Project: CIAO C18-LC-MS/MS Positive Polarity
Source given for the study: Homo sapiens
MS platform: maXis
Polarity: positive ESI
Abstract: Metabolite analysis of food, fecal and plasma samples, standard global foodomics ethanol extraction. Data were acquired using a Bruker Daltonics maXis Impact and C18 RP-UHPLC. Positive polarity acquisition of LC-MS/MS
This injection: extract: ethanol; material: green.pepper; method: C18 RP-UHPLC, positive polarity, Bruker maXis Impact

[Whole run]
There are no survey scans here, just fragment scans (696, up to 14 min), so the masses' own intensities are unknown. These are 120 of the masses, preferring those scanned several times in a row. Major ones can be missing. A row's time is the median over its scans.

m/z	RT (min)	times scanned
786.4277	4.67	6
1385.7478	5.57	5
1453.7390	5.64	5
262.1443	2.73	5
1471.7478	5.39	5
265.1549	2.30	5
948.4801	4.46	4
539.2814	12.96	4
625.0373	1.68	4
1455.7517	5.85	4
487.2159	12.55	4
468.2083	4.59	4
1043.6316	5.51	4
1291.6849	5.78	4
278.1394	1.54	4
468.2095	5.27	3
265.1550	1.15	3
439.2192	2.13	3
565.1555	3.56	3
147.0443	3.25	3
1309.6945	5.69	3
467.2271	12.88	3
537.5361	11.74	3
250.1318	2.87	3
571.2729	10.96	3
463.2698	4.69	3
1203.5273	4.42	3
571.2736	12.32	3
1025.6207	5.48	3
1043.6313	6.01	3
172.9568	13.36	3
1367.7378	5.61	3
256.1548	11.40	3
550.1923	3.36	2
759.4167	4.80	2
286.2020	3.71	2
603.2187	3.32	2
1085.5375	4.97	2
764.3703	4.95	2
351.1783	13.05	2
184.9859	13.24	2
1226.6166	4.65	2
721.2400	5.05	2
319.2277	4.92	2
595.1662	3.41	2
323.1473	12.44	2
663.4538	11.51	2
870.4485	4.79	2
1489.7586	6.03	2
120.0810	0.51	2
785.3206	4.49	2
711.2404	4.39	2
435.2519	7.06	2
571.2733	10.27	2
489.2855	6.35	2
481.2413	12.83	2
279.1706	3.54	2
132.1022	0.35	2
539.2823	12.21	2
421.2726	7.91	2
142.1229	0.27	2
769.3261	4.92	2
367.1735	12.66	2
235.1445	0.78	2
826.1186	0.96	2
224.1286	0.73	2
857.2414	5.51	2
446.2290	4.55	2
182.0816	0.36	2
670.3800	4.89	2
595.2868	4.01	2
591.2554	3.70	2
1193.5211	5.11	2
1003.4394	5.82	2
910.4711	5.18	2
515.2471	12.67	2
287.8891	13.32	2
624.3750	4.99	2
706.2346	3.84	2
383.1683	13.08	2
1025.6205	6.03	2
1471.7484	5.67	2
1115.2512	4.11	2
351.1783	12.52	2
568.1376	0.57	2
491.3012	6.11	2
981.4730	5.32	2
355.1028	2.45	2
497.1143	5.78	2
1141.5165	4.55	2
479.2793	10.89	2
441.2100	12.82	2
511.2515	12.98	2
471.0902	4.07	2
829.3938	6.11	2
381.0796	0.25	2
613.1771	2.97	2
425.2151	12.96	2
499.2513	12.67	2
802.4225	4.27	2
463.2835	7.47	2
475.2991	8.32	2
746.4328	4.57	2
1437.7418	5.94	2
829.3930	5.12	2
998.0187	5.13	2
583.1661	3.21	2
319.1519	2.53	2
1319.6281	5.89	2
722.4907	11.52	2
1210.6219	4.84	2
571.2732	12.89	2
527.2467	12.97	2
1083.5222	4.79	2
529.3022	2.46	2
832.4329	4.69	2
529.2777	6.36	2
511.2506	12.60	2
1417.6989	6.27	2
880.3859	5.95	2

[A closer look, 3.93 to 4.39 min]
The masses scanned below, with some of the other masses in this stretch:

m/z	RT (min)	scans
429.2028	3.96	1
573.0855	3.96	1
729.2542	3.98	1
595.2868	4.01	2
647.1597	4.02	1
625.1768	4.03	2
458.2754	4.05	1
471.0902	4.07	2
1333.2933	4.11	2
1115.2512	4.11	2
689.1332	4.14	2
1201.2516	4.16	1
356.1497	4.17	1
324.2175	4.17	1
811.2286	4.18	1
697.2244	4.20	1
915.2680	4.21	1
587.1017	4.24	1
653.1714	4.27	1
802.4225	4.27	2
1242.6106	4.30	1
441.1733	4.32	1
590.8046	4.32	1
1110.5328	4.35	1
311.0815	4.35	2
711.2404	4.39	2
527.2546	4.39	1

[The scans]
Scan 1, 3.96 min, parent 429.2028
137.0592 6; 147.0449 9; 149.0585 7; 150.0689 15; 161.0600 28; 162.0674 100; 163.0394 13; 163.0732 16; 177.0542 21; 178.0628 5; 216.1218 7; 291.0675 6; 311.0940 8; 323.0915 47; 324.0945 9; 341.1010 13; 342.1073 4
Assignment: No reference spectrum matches. No confident formula.

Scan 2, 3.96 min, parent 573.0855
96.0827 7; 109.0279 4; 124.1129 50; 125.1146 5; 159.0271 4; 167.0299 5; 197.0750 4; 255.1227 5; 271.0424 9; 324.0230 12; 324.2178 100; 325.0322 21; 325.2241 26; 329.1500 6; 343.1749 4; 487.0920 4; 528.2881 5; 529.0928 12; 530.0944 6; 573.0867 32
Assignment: Ion formula C24H22NaO15+; adduct and structure open. A better scan would help confirm this. Much of the strong signal is not assigned to this ion.

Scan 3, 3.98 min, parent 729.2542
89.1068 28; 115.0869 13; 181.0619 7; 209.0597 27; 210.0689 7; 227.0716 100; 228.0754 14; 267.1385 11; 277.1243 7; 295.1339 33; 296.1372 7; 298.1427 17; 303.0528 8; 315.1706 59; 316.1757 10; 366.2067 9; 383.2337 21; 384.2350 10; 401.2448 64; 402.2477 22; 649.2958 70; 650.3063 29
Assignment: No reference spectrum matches. No confident formula. Losses from the precursor: SO3 to 649.2958. By mass alone: 115.0869 C5H11N2O+.

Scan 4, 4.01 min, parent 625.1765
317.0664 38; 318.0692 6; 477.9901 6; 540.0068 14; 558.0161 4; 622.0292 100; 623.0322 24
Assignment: Ion formula C28H33O16+; adduct and structure open. Much of the strong signal is not assigned to this ion.

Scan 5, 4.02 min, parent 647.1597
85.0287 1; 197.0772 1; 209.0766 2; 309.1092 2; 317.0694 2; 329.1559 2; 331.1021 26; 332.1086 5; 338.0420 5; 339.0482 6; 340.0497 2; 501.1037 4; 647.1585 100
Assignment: [M+Na]+ of C28H32O16; probably isorhamnetin-3-O-rutinoside, COc1cc(-c2oc3cc(O)cc(O)c3c(=O)c2OC2OC(COC3OC(C)C(O)C(O)C3O)C(O)C(O)C2O)ccc1O or a near isomer. Likely class: Flavonoids.
Annotated peaks:
85.0287: C4H5O2+
309.1092: C17H18NaO4+
338.0420: C18H10O7+•
339.0482: C16H12NaO7+
647.1585: precursor

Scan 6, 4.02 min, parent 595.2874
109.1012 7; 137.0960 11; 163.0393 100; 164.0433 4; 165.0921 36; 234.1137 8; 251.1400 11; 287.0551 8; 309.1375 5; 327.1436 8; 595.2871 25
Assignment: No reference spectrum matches. Ranked ion formulas (unconfirmed): C29H43N2O11+, score 0.16. By mass alone: 165.0921 C10H13O2+, 109.1012 C8H13+.

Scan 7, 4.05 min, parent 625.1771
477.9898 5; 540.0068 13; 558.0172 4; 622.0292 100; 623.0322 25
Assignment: Comes out with scan 5, and together they fit one molecule, C28H32O16, as [M+Na]+ there and [M+H]+ here. That would make the ion C28H33O16+.

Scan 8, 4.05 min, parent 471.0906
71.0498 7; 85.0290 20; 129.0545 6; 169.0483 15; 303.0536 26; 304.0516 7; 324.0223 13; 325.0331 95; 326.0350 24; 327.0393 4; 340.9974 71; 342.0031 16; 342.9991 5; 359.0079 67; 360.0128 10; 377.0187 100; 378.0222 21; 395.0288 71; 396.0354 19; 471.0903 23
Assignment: Ion formula C21H20NaO11+; adduct and structure open. Much of the strong signal is not assigned to this ion.

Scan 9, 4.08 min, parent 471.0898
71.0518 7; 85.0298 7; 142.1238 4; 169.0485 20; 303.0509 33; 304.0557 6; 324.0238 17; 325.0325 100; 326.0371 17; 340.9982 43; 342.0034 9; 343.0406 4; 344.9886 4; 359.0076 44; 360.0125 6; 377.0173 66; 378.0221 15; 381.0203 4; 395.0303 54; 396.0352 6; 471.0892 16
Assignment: [M+Na]+ of C21H20O11; probably quercitrin, CC1OC(Oc2c(-c3ccc(O)c(O)c3)oc3cc(O)cc(O)c3c2=O)C(O)C(O)C1O or a near isomer.

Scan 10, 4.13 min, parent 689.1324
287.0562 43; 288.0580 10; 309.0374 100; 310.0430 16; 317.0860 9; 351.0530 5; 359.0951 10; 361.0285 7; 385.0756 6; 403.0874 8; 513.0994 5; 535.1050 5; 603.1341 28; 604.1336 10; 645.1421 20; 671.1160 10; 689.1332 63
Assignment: Tentatively Luteolin 7-O-(2-apiosyl-6-malonyl)-glucoside, O=C(O)CC(=O)OCC1OC(Oc2cc(O)c3c(=O)cc(-c4ccc(O)c(O)c4)oc3c2)C(OC2OCC(O)(CO)C2O)C(O)C1O or a related isomer (C29H30O18, [M+Na]+).
Annotated peaks:
287.0562: C15H11O6+
309.0374: C15H10NaO6+
317.0860: C11H18NaO9+
351.0530: C10H16NaO12+
359.0951: C13H20NaO10+
385.0756: C14H18NaO11+
403.0874: C16H19O12+
513.0994: C23H22NaO12+ loss of C6H8O6
535.1050: C22H24NaO14+ loss of C7H6O4
603.1341: C26H28NaO15+ loss of C3H2O3
645.1421: C28H30NaO16+ loss of CO2
689.1332: precursor

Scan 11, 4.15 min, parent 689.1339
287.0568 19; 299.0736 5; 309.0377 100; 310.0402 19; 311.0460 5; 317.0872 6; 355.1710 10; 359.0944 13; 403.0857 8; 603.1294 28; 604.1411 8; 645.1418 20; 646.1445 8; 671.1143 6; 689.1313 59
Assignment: Tentatively Luteolin 7-O-(2-apiosyl-6-malonyl)-glucoside, O=C(O)CC(=O)OCC1OC(Oc2cc(O)c3c(=O)cc(-c4ccc(O)c(O)c4)oc3c2)C(OC2OCC(O)(CO)C2O)C(O)C1O or a related isomer (C29H30O18, [M+Na]+).
Annotated peaks:
287.0568: C15H11O6+
299.0736: C11H16NaO8+
309.0377: C15H10NaO6+
317.0872: C13H17O9+
359.0944: C13H20NaO10+
403.0857: C14H20NaO12+
645.1418: C28H30NaO16+ loss of CO2
689.1313: precursor

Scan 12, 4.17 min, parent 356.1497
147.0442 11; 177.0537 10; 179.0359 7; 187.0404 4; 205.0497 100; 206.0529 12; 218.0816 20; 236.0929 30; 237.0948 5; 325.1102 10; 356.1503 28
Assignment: C20H22NO5+; most likely C20H21NO5 as [M+H]+. No structure assigned.
Annotated peaks:
147.0442: C9H7O2+
205.0497: C11H9O4+ loss of C9H13NO
218.0816: C12H12NO3+ loss of C8H10O2
236.0929: C12H14NO4+ loss of C8H8O
356.1503: precursor
Ranked candidates for C20H21NO5 [M+H]+:
CN1CCCC1c1c(O)cc2c(c1O)C(=O)CC(c1ccc(O)cc1)O2 (in silico), p=12%
something else, p=88%

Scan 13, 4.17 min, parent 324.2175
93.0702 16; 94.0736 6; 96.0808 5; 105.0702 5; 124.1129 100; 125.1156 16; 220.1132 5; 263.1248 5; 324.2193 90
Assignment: C18H30NO4+; most likely C18H29NO4 as [M+H]+. No structure assigned.
Annotated peaks:
93.0702: C7H9+
96.0808: C6H10N+
105.0702: C8H9+
124.1129: C8H14N+
324.2193: precursor
Ranked candidates for C18H29NO4 [M+H]+:
CN1C2CCC1CC(OC(=O)C1C(O)C(O)C3CC1C3(C)C)C2, p=24%
something else, p=76%

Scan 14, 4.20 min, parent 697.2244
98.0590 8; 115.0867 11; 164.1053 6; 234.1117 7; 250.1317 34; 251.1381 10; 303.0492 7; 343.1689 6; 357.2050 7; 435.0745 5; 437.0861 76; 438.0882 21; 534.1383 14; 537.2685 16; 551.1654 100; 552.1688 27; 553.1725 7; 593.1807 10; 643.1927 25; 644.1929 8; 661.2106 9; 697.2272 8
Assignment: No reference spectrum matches. Ranked ion formulas (unconfirmed): C28H38N6O13P+, score 0.09. Losses from the precursor: 3 H2O to 643.1927, C6H10O4 to 551.1654. By mass alone: 115.0867 C5H11N2O+.

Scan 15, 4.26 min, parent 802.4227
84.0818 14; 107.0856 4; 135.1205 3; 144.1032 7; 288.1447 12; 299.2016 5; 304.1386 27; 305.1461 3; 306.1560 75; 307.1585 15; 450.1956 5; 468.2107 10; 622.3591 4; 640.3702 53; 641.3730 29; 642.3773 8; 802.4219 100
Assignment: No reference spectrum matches. No confident formula. Losses from the precursor: C6H10O5 to 640.3702. By mass alone: 107.0856 C8H11+.

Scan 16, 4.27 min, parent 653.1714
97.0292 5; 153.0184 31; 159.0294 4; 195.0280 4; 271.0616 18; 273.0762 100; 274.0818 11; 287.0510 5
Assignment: Ion formula C29H33O17+; adduct and structure open. Likely class: Flavonoids.
Annotated peaks:
97.0292: C5H5O2+
153.0184: C7H5O4+
159.0294: C6H7O5+
271.0616: C15H11O5+
273.0762: C15H13O5+

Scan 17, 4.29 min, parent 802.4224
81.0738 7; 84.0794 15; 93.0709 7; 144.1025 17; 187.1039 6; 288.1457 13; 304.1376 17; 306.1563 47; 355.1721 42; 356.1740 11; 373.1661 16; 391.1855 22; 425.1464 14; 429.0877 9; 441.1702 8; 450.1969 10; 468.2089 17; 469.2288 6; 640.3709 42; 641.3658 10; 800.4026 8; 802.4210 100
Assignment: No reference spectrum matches. No confident formula. Losses from the precursor: C6H10O5 to 640.3709. By mass alone: 144.1025 C7H14NO2+.

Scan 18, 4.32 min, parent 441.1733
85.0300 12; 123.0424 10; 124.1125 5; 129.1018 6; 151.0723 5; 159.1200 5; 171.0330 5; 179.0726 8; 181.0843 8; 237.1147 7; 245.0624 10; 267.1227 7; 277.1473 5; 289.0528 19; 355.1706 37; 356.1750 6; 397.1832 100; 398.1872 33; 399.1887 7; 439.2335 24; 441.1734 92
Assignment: C19H30NaO10+; most likely C19H30O10 as [M+Na]+. No structure assigned. A better scan would help confirm this.
Annotated peaks:
123.0424: C5H8NaO2+
151.0723: C7H12NaO2+
181.0843: C8H14NaO3+
267.1227: C14H19O5+ loss of C5H11NaO5
289.0528: C9H14NaO9+ loss of C10H16O
397.1832: C18H30NaO8+ loss of CO2
441.1734: precursor

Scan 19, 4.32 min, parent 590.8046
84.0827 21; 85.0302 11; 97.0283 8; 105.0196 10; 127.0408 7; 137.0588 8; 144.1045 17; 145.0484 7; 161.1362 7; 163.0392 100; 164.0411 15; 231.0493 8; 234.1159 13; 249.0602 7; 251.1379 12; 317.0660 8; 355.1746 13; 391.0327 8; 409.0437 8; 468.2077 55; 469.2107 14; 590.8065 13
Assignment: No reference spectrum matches. No confident formula.

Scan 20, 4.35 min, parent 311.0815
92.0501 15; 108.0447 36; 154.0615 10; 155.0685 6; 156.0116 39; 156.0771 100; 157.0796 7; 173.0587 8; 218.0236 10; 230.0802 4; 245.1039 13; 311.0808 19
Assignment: Likely Sulfadimethoxine, COc1cc(NS(=O)(=O)c2ccc(N)cc2)nc(OC)n1 (C12H14N4O4S, [M+H]+). Likely class: Benzene and substituted derivatives.
Annotated peaks:
92.0501: C6H6N+ from *c1ccc(N)cc1
108.0447: C6H6NO+
154.0615: C6H8N3O2+ from *Nc1cc(OC)nc(OC)n1
156.0116: C6H6NO2S+ from *S(=O)(=O)c1ccc(N)cc1
156.0771: C6H10N3O2+ from *Nc1cc(OC)nc(OC)n1
218.0236: C6H8N3O4S+ from *S(=O)(=O)Nc1cc(OC)nc(OC)n1
245.1039: C12H13N4O2+ loss of H2O2S
311.0808: precursor
Ranked candidates for C12H14N4O4S [M+H]+:
Sulfadimethoxine, COc1cc(NS(=O)(=O)c2ccc(N)cc2)nc(OC)n1, p=79%
sulphamoprine, COc1cc(OC)nc(NS(=O)(=O)c2ccc(N)cc2)n1, p=9%
Sulfadoxine, COc1ncnc(NS(=O)(=O)c2ccc(N)cc2)c1OC, p=5%
something else, p=7%

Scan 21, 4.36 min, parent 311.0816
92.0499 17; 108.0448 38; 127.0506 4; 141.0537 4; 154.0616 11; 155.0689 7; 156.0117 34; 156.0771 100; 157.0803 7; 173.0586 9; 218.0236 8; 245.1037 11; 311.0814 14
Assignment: Likely Sulfadimethoxine, COc1cc(NS(=O)(=O)c2ccc(N)cc2)nc(OC)n1 (C12H14N4O4S, [M+H]+). Likely class: Benzene and substituted derivatives.
Annotated peaks:
92.0499: C6H6N+ from *c1ccc(N)cc1
108.0448: C6H6NO+
127.0506: C5H7N2O2+ loss of C7H8N2O2S
154.0616: C6H8N3O2+ from *Nc1cc(OC)nc(OC)n1
156.0117: C6H6NO2S+ from *S(=O)(=O)c1ccc(N)cc1
156.0771: C6H10N3O2+ from *Nc1cc(OC)nc(OC)n1
218.0236: C6H8N3O4S+ from *S(=O)(=O)Nc1cc(OC)nc(OC)n1
245.1037: C12H13N4O2+ loss of H2O2S
311.0814: precursor
Ranked candidates for C12H14N4O4S [M+H]+:
Sulfadimethoxine, COc1cc(NS(=O)(=O)c2ccc(N)cc2)nc(OC)n1, p=79%
sulphamoprine, COc1cc(OC)nc(NS(=O)(=O)c2ccc(N)cc2)n1, p=9%
Sulfadoxine, COc1ncnc(NS(=O)(=O)c2ccc(N)cc2)c1OC, p=5%
something else, p=7%

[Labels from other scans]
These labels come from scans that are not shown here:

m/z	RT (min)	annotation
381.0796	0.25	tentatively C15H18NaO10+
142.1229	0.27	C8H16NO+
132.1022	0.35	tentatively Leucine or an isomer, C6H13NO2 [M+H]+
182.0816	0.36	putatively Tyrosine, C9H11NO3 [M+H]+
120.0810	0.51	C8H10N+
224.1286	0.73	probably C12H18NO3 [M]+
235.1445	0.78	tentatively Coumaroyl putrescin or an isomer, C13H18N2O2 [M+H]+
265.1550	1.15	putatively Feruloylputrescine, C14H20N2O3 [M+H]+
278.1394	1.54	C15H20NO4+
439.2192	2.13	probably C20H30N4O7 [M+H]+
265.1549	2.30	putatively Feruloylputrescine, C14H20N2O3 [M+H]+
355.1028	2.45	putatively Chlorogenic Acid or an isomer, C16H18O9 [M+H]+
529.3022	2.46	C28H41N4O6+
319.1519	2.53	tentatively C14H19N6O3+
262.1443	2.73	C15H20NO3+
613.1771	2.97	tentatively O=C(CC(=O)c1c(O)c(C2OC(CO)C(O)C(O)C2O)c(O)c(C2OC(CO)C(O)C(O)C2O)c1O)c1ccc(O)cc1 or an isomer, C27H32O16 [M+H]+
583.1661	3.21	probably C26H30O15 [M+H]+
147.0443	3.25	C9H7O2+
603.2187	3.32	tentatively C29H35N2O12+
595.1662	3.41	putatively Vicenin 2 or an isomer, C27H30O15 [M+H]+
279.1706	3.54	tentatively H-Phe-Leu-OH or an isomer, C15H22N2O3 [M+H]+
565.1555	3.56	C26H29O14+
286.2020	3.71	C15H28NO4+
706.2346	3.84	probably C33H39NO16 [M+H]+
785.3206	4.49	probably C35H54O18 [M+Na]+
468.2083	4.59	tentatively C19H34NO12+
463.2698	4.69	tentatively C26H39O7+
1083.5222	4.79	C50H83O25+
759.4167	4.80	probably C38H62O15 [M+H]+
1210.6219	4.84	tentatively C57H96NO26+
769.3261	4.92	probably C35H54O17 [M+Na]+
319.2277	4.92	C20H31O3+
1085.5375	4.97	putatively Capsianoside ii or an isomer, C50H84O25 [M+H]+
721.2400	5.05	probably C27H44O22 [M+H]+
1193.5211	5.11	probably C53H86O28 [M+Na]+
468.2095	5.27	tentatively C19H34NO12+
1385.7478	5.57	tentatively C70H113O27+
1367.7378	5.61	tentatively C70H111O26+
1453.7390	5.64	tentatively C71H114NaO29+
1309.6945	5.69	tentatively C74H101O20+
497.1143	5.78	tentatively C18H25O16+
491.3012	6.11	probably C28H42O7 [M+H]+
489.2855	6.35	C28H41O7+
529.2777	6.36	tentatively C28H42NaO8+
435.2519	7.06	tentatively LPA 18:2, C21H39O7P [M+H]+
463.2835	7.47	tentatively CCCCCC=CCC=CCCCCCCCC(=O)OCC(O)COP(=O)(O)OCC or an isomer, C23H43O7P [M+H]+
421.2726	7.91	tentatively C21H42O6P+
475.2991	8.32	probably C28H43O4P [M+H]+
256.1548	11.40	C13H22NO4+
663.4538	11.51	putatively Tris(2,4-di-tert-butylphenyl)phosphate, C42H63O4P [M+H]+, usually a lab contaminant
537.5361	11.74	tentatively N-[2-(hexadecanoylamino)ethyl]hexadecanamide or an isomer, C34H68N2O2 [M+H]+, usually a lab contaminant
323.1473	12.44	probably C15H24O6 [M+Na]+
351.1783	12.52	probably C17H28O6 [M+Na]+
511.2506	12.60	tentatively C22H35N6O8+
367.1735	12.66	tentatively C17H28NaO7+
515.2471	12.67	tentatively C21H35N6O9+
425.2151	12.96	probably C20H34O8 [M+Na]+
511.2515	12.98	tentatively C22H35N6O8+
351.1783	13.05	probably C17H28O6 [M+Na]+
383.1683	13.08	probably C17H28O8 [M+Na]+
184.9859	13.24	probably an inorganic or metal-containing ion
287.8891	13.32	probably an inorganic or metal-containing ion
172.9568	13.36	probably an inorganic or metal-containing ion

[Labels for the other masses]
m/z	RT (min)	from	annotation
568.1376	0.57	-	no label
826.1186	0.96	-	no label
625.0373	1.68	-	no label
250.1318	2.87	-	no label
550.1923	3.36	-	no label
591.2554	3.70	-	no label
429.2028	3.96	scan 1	no label
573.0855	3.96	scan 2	probably C24H22NaO15+ (the spectrum may be mixed)
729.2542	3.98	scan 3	no label
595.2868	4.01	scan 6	no label
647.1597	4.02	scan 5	likely isorhamnetin-3-O-rutinoside or an isomer, C28H32O16 [M+Na]+
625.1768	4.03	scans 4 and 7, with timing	probably [M+H]+ of the molecule that gives 647.1597 (likely isorhamnetin-3-O-rutinoside or an isomer)
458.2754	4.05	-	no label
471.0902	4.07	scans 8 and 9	likely quercitrin or an isomer, C21H20O11 [M+Na]+
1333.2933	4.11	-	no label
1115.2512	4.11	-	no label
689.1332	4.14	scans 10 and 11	tentatively Luteolin 7-O-(2-apiosyl-6-malonyl)-glucoside or an isomer, C29H30O18 [M+Na]+
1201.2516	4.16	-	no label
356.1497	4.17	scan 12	probably C20H21NO5 [M+H]+
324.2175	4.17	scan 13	probably C18H29NO4 [M+H]+
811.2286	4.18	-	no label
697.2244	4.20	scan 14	no label
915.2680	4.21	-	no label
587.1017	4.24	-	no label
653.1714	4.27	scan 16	C29H33O17+
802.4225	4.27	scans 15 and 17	no label
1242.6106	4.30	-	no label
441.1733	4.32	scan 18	probably C19H30O10 [M+Na]+
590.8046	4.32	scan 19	no label
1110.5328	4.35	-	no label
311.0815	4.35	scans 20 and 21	likely Sulfadimethoxine, C12H14N4O4S [M+H]+, often an added standard
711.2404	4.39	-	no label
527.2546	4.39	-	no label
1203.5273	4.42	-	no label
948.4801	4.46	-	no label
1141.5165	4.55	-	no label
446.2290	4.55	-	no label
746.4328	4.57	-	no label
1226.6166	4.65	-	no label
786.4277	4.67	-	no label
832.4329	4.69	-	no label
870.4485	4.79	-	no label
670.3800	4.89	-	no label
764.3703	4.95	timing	probably [M+NH4]+ of the molecule that gives 769.3261 (C35H54O17)
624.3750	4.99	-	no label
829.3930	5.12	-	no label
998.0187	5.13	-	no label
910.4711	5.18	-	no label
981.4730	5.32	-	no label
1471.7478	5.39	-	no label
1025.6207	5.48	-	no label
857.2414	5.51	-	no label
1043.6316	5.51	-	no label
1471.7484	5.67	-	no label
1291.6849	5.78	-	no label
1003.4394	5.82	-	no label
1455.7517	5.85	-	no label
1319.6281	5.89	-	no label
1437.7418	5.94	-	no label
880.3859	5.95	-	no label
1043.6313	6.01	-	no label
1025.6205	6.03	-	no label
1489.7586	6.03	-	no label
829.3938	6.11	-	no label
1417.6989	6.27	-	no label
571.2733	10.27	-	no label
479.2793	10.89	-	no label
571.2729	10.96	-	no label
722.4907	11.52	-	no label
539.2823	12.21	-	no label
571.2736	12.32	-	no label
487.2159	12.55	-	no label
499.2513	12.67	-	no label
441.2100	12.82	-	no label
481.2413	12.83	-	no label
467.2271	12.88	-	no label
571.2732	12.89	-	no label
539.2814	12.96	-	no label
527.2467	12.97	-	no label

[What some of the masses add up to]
- At 4.02 min, 2 masses probably come from one molecule, likely isorhamnetin-3-O-rutinoside or an isomer (C28H32O16): 647.1597 [M+Na]+ and 625.1768 [M+H]+.
- At 4.92 min, 2 masses probably come from one molecule, C35H54O17: 769.3261 [M+Na]+ and 764.3703 [M+NH4]+.